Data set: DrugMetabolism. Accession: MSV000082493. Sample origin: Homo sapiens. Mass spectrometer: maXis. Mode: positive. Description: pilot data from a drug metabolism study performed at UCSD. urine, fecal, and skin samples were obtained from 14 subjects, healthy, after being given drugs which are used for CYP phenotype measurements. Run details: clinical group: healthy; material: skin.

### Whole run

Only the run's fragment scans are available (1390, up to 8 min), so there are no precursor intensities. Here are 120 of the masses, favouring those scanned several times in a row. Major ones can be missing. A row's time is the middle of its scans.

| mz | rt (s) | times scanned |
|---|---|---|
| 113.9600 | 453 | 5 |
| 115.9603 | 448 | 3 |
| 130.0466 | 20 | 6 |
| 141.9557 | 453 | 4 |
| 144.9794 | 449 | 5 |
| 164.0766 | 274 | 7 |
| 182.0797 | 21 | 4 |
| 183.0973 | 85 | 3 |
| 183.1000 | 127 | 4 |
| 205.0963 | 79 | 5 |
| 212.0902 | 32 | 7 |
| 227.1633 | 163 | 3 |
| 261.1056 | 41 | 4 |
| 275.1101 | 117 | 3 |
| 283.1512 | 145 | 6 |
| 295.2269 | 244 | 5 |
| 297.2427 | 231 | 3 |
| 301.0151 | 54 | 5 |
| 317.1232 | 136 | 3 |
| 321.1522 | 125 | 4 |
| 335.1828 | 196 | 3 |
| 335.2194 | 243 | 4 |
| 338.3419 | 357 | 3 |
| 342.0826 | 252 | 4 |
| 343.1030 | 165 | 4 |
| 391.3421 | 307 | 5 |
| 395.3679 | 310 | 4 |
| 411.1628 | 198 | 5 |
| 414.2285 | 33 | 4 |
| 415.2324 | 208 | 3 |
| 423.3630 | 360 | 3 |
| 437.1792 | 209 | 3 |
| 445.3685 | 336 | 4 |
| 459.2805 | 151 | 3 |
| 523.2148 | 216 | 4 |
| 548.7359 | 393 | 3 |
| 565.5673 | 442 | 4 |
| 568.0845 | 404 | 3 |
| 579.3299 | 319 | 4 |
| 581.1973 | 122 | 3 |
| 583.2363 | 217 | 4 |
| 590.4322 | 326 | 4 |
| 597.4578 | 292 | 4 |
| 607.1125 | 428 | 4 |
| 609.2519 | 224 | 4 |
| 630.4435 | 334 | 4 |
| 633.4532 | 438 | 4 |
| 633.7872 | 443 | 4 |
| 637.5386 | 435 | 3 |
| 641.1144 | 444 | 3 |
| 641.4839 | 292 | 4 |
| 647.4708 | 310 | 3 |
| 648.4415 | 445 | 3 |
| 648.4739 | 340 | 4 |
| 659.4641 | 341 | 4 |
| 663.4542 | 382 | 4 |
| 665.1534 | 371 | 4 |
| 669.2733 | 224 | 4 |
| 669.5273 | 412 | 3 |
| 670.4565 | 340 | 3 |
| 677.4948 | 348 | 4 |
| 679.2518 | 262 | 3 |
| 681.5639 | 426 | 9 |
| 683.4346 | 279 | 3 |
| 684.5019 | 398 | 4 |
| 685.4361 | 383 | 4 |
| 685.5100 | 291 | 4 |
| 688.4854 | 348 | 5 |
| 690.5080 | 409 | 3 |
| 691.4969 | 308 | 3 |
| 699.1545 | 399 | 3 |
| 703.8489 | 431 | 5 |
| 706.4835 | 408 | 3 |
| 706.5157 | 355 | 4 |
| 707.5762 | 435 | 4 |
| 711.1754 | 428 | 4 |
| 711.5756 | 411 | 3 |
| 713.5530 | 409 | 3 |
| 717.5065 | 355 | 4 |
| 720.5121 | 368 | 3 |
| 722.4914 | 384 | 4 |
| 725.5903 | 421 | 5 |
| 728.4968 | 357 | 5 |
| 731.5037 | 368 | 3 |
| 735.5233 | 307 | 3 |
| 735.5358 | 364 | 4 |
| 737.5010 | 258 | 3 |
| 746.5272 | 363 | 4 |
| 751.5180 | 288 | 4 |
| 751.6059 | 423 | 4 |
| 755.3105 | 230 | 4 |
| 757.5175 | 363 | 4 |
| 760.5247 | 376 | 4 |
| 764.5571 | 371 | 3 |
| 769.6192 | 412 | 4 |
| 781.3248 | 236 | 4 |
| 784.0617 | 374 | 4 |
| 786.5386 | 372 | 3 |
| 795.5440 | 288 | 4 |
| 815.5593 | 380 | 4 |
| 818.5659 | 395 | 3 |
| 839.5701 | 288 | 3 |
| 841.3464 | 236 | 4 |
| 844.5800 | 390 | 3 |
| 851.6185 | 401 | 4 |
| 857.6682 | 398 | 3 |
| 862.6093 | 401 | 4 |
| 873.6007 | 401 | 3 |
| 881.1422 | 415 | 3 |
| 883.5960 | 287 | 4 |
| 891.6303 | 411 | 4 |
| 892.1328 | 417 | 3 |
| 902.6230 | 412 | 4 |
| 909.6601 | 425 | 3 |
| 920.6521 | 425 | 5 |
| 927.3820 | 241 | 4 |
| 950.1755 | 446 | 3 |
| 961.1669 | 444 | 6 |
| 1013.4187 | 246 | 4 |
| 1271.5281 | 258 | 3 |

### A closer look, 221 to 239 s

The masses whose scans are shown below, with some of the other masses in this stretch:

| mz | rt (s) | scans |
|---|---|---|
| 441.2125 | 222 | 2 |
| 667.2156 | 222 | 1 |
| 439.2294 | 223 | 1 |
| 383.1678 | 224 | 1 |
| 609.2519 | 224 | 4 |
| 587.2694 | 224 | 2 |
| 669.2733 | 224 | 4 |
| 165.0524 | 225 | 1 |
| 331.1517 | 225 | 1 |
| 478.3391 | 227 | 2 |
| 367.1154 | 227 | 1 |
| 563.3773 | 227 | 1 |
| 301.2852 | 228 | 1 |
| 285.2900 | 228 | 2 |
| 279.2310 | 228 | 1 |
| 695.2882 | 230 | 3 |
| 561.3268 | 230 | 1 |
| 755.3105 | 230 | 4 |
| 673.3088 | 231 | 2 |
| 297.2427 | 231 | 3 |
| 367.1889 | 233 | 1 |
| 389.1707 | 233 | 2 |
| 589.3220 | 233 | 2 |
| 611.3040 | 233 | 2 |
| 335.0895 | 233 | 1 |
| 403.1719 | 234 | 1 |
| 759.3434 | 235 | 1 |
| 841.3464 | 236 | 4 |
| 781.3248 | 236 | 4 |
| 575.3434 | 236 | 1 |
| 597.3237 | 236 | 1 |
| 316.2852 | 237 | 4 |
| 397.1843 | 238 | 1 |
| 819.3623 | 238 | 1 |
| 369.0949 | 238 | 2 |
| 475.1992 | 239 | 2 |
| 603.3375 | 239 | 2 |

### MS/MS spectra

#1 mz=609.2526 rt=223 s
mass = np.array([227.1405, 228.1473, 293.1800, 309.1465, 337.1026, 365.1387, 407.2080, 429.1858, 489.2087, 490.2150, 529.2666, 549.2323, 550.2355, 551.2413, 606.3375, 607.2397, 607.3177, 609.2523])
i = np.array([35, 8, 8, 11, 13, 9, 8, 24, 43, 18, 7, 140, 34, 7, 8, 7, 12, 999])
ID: C28H42NaO13+; most likely C28H42O13 as [M+Na]+. No structure assigned. This scan alone may not settle the call.
Annotated peaks: 407.2080: C22H31O7+; 429.1858: C22H30NaO7+; 529.2666: C26H41O11+ loss of C2HNaO2; 609.2523: precursor

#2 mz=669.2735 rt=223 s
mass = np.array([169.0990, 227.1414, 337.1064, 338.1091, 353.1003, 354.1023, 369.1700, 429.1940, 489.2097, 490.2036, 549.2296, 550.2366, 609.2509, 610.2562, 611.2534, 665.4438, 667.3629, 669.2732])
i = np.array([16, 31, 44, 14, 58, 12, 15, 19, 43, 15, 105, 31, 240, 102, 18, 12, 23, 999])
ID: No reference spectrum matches. No formula scored well. Losses from the precursor: C2H4O2 to 609.2509, C6H12O6 to 489.2097.

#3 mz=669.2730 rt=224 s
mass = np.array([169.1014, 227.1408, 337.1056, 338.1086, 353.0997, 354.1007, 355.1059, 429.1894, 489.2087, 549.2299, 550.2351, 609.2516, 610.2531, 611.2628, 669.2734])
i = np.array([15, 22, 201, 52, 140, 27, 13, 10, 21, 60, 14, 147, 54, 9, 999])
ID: Ion formula probably C30H46NaO15+.
Annotated peaks: 169.1014: C13H13+; 429.1894: C22H30NaO7+; 489.2087: C24H34NaO9+; 669.2734: precursor

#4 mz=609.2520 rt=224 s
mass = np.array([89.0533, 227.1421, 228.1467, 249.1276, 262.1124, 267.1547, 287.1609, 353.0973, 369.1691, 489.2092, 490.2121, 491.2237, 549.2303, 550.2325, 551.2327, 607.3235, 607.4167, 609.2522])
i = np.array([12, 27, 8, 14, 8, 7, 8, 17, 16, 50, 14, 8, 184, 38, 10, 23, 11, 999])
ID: C28H42NaO13+; most likely C28H42O13 as [M+Na]+. No structure assigned. This scan alone may not settle the call.
Annotated peaks: 227.1421: C16H19O+; 249.1276: C18H17O+; 267.1547: C13H24NaO4+; 369.1691: C20H26NaO5+; 609.2522: precursor

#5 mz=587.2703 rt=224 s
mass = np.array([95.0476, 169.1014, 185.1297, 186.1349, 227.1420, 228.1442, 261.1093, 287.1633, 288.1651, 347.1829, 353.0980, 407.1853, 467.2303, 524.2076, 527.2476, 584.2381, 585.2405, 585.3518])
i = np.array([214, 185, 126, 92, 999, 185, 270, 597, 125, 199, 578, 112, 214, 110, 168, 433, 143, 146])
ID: Elutes with scan 1, and together they fit one molecule, C28H42O13, as [M+Na]+ there and [M+H]+ here. That would make the ion C28H43O13+.
Annotated peaks: 95.0476: C6H7O+; 169.1014: C13H13+; 185.1297: C14H17+; 227.1420: C16H19O+; 261.1093: C15H17O4+; 287.1633: C18H23O3+; 347.1829: C20H27O5+; 467.2303: C24H35O9+; 527.2476: C26H39O11+ loss of C2H4O2

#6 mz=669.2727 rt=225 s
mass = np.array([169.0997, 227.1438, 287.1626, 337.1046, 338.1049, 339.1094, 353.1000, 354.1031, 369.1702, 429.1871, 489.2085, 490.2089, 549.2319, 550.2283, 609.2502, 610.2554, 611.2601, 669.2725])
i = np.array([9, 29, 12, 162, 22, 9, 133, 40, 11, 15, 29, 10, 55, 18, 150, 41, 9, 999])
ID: Ion formula probably C30H46NaO15+.
Annotated peaks: 227.1438: C16H19O+; 369.1702: C15H29O10+; 429.1871: C22H30NaO7+; 489.2085: C24H34NaO9+; 609.2502: C28H42NaO13+ loss of C2H4O2; 669.2725: precursor

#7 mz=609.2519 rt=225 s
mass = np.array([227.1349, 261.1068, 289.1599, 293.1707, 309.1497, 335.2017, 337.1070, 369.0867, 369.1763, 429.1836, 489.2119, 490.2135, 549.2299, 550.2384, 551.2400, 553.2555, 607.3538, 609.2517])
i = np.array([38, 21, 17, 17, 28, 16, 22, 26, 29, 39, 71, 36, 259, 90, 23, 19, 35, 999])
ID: Ion formula probably C28H42NaO13+.
Ranked candidates for C28H42O13 [M+Na]+: Taxumairol O, CC(=O)OC1CC2(O)C(O)C3C(O)(CO)C(O)CC(OC(C)=O)C3(C)C(OC(C)=O)C(OC(C)=O)C(=C1C)C2(C)C: 10%; something else: 90%
Annotated peaks: 261.1068: C13H18NaO4+; 335.2017: C16H31O7+; 337.1070: C11H22NaO10+; 369.1763: C15H29O10+; 429.1836: C22H30NaO7+; 553.2555: C26H42NaO11+ loss of C2O2; 609.2517: precursor

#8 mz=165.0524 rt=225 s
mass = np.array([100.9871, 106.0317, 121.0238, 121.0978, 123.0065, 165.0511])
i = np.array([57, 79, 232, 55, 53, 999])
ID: Ion formula probably C7H10NaO3+.

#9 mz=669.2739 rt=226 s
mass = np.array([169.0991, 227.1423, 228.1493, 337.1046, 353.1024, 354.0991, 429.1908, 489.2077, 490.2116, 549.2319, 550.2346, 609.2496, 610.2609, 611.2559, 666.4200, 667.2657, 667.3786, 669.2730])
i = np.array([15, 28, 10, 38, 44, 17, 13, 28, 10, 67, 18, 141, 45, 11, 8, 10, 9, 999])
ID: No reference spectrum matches. No formula scored well. Losses from the precursor: C2H4O2 to 609.2496, C6H12O6 to 489.2077.

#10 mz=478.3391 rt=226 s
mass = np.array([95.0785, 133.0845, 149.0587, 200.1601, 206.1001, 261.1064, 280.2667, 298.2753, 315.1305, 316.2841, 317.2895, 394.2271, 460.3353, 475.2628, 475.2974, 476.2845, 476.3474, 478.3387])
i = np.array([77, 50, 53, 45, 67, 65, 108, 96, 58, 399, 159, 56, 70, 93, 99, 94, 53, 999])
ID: Ion formula probably C24H48NO8+. This scan alone may not settle the call.

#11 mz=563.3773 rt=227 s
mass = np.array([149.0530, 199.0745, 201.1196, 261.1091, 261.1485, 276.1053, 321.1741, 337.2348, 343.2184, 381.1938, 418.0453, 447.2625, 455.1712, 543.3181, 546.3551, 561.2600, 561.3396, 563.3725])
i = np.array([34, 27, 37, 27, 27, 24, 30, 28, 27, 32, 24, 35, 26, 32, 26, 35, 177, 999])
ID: Ion formula probably C27H56NaO10+. This ion alone may not settle the call.

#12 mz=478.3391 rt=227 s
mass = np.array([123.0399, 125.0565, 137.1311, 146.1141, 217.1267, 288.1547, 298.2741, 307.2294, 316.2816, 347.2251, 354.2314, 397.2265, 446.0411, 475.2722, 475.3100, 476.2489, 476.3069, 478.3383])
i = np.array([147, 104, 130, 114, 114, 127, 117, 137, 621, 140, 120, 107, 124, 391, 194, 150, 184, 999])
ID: Ion formula probably C24H48NO8+. This scan alone may not settle the call.

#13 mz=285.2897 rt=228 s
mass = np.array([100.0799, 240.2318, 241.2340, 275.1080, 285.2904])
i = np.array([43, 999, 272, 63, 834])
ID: Ion formula probably C17H37N2O+.
Ranked candidates for C17H36N2O [M+H]+: N-[3-(Dimethylamino)propyl]dodecanamide, CCCCCCCCCCCC(=O)NCCCN(C)C: 12%; N-[2-(dimethylamino)ethyl]tridecanamide, CCCCCCCCCCCCC(=O)NCCN(C)C: 9%; something else: 79%
Annotated peaks: 240.2318: C15H30NO+ loss of C2H7N; 285.2904: precursor

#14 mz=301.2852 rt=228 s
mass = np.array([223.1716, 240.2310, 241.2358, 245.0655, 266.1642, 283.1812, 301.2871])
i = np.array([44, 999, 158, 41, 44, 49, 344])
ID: C17H37N2O2+; most likely C17H36N2O2 as [M+H]+. No structure assigned. This scan alone may not settle the call.
Ranked candidates for C17H36N2O2 [M+H]+: lauramidopropyl dimethylamine oxide, CCCCCCCCCCCC(=O)NCCC[N+](C)(C)[O-]: 45%; something else: 55%
Annotated peaks: 240.2310: C15H30NO+ loss of C2H7NO; 301.2871: precursor

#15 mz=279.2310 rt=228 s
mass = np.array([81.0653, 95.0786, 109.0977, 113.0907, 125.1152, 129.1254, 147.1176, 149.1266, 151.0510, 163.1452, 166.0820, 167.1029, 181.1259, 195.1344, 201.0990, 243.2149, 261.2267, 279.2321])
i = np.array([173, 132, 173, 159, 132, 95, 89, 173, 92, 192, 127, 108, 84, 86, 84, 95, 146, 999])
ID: Ion formula probably C18H31O2+. This scan alone may not settle the call. Much of the strong signal is not assigned to this ion.

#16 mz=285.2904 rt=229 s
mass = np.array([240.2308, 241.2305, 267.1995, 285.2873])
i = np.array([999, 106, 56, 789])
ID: Ion formula probably C17H37N2O+.
Ranked candidates for C17H36N2O [M+H]+: N-[3-(Dimethylamino)propyl]dodecanamide, CCCCCCCCCCCC(=O)NCCCN(C)C: 32%; N-[2-(dimethylamino)ethyl]tridecanamide, CCCCCCCCCCCCC(=O)NCCN(C)C: 7%; something else: 61%
Annotated peaks: 240.2308: C15H30NO+ loss of C2H7N; 285.2873: precursor

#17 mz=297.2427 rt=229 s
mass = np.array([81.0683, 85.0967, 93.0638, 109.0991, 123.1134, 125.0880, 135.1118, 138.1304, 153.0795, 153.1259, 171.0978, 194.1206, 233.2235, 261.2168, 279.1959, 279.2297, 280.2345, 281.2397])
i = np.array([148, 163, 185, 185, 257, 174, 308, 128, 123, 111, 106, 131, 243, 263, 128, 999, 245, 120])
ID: Composition C18H33O3+; not identified further. Much of the strong signal is not assigned to this ion.

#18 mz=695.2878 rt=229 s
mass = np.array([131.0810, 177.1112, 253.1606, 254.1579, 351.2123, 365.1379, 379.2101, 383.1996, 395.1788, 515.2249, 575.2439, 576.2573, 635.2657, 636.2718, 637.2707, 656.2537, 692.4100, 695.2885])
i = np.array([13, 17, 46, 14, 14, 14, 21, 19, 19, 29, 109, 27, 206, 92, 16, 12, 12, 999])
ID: Ion formula probably C32H48NaO15+.
Annotated peaks: 177.1112: C8H17O4+; 383.1996: C18H32NaO7+; 395.1788: C22H28NaO5+; 515.2249: C26H36NaO9+; 635.2657: C30H44NaO13+ loss of C2H4O2; 695.2885: precursor

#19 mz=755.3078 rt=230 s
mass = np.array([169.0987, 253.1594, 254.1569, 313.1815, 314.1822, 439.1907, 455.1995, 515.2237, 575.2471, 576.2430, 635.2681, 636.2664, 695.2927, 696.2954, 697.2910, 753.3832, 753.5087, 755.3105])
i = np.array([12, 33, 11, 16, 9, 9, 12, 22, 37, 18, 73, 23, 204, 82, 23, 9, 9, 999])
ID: Ion formula probably C34H52NaO17+.
Annotated peaks: 253.1594: C18H21O+; 455.1995: C24H32NaO7+; 755.3105: precursor

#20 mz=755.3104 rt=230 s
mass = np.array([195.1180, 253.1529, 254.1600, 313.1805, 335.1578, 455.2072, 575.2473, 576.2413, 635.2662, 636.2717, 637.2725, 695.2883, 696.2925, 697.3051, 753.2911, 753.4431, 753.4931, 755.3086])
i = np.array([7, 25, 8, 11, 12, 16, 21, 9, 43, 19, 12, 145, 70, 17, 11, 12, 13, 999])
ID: Ion formula probably C34H52NaO17+.
Annotated peaks: 195.1180: C15H15+; 253.1529: C16H22NaO+; 313.1805: C20H25O3+; 335.1578: C20H24NaO3+; 755.3086: precursor

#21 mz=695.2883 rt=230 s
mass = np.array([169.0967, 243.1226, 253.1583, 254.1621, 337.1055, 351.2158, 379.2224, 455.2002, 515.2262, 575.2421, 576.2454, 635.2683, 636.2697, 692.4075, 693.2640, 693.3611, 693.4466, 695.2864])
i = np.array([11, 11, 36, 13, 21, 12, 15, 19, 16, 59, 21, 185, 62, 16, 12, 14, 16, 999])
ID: Ion formula probably C32H48NaO15+. This scan alone may not settle the call.
Annotated peaks: 243.1226: C12H19O5+; 253.1583: C18H21O+; 455.2002: C24H32NaO7+; 695.2864: precursor

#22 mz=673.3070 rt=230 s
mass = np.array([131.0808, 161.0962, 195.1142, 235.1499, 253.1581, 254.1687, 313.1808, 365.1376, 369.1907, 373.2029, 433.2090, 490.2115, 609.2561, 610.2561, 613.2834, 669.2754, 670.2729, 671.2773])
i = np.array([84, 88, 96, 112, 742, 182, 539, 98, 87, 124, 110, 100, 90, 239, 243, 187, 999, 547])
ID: Ion formula probably C32H49O15+.

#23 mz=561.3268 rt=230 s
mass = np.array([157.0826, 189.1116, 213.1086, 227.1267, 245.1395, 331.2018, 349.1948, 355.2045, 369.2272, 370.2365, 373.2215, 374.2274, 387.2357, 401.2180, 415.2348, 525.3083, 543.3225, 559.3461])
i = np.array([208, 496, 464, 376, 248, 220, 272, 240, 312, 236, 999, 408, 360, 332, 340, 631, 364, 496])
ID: C28H49O11+; most likely C28H48O11 as [M+H]+. No structure assigned. This scan alone may not settle the call.
Annotated peaks: 189.1116: C9H17O4+; 227.1267: C12H19O4+; 245.1395: C12H21O5+; 369.2272: C20H33O6+; 373.2215: C19H33O7+; 387.2357: C20H35O7+; 401.2180: C20H33O8+; 415.2348: C21H35O8+; 525.3083: C28H45O9+ loss of 2 H2O

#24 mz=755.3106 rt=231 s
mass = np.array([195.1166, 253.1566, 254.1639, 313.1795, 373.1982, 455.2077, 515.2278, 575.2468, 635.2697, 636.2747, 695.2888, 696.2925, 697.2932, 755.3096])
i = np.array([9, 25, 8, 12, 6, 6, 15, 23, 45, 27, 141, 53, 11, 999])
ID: Ion formula probably C34H52NaO17+. This scan alone may not settle the call.
Annotated peaks: 195.1166: C15H15+; 313.1795: C20H25O3+; 755.3096: precursor

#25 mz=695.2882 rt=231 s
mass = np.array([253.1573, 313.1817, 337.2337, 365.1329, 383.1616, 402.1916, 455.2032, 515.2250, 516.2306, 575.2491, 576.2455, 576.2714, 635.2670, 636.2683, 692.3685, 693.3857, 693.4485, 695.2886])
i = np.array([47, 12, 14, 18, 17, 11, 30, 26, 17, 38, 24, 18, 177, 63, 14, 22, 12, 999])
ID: Ion formula probably C32H48NaO15+.
Annotated peaks: 515.2250: C26H36NaO9+; 695.2886: precursor

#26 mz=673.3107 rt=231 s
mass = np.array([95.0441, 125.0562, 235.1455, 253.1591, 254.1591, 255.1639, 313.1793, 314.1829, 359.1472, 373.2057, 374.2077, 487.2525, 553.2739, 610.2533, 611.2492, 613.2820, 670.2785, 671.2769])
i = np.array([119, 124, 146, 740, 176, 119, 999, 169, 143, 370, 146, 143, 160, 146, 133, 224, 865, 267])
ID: Ion formula probably C32H49O15+. This ion alone may not settle the call.
Annotated peaks: 235.1455: C18H19+; 253.1591: C18H21O+; 313.1793: C20H25O3+; 359.1472: C20H23O6+; 373.2057: C15H33O10+; 487.2525: C24H39O10+; 613.2820: C30H45O13+ loss of C2H4O2

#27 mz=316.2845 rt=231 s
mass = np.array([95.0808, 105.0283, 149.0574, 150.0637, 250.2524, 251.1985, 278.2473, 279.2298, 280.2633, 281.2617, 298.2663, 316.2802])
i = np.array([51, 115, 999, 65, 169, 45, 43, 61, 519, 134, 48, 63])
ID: Ion formula probably C18H38NO3+. This scan alone may not settle the call. Much of the strong signal is not assigned to this ion.

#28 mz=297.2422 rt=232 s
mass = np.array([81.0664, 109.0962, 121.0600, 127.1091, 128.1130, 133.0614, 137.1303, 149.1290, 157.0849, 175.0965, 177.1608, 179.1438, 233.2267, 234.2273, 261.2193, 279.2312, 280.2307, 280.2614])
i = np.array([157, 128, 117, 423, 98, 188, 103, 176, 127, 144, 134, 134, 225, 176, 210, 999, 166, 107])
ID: Composition C18H33O3+; not identified further. This scan alone may not settle the call. Much of the strong signal is not assigned to this ion.

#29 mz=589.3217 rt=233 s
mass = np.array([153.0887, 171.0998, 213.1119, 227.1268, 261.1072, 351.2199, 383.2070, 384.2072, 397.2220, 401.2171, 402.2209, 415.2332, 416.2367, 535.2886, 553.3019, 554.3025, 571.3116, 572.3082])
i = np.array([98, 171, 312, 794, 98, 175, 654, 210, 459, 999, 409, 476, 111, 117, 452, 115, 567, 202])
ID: Ion formula probably C29H49O12+.
Annotated peaks: 153.0887: C9H13O2+; 171.0998: C9H15O3+; 213.1119: C11H17O4+; 227.1268: C12H19O4+; 383.2070: C20H31O7+; 397.2220: C21H33O7+; 401.2171: C20H33O8+; 415.2332: C21H35O8+; 535.2886: C29H43O9+ loss of 3 H2O; 553.3019: C29H45O10+ loss of 2 H2O; 571.3116: C29H47O11+ loss of H2O

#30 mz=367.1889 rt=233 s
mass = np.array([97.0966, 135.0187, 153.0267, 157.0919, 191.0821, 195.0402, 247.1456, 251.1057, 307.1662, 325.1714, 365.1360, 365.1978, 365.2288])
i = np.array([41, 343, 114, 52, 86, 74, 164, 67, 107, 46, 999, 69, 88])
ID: Ion formula probably C16H32O7P+. This scan alone may not settle the call.

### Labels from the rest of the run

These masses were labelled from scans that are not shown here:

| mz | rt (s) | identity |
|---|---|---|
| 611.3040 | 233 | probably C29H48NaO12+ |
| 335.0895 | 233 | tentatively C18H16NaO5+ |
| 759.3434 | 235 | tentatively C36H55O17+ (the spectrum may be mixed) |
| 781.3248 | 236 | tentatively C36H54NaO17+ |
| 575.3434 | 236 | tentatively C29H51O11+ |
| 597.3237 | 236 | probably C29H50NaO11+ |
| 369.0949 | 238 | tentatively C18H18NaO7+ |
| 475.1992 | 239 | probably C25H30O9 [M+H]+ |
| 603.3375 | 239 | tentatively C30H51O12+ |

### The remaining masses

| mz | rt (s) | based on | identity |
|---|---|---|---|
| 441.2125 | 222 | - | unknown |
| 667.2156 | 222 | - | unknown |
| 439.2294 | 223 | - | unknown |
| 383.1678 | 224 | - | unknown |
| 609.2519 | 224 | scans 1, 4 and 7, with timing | probably [M+Na]+ of the molecule that gives 587.2694 (C28H42O13) |
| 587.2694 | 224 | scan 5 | probably C28H42O13 [M+H]+ |
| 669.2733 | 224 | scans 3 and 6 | tentatively C30H46NaO15+ |
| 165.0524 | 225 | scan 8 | tentatively C7H10NaO3+ |
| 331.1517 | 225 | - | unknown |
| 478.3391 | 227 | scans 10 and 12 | tentatively C24H48NO8+ |
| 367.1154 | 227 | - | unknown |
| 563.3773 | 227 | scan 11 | tentatively C27H56NaO10+ |
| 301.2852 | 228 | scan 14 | probably C17H36N2O2 [M+H]+ |
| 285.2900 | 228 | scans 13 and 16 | tentatively C17H37N2O+ |
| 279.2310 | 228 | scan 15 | tentatively C18H31O2+ (the spectrum may be mixed) |
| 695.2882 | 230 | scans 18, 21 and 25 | tentatively C32H48NaO15+ |
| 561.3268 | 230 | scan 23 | probably C28H48O11 [M+H]+ |
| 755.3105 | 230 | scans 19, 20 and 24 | tentatively C34H52NaO17+ |
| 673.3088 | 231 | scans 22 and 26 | tentatively C32H49O15+ |
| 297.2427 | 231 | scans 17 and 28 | probably C18H33O3+ (the spectrum may be mixed) |
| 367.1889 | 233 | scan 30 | tentatively C16H32O7P+ |
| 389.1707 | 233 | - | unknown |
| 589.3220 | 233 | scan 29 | tentatively C29H49O12+ |
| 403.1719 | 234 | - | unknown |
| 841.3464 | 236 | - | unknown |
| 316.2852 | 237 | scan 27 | tentatively C18H38NO3+ (the spectrum may be mixed) |
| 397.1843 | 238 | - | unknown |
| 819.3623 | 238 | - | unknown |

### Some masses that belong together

- At 224 s, 2 masses probably come from one molecule, C28H42O13: 587.2694 [M+H]+ and 609.2519 [M+Na]+.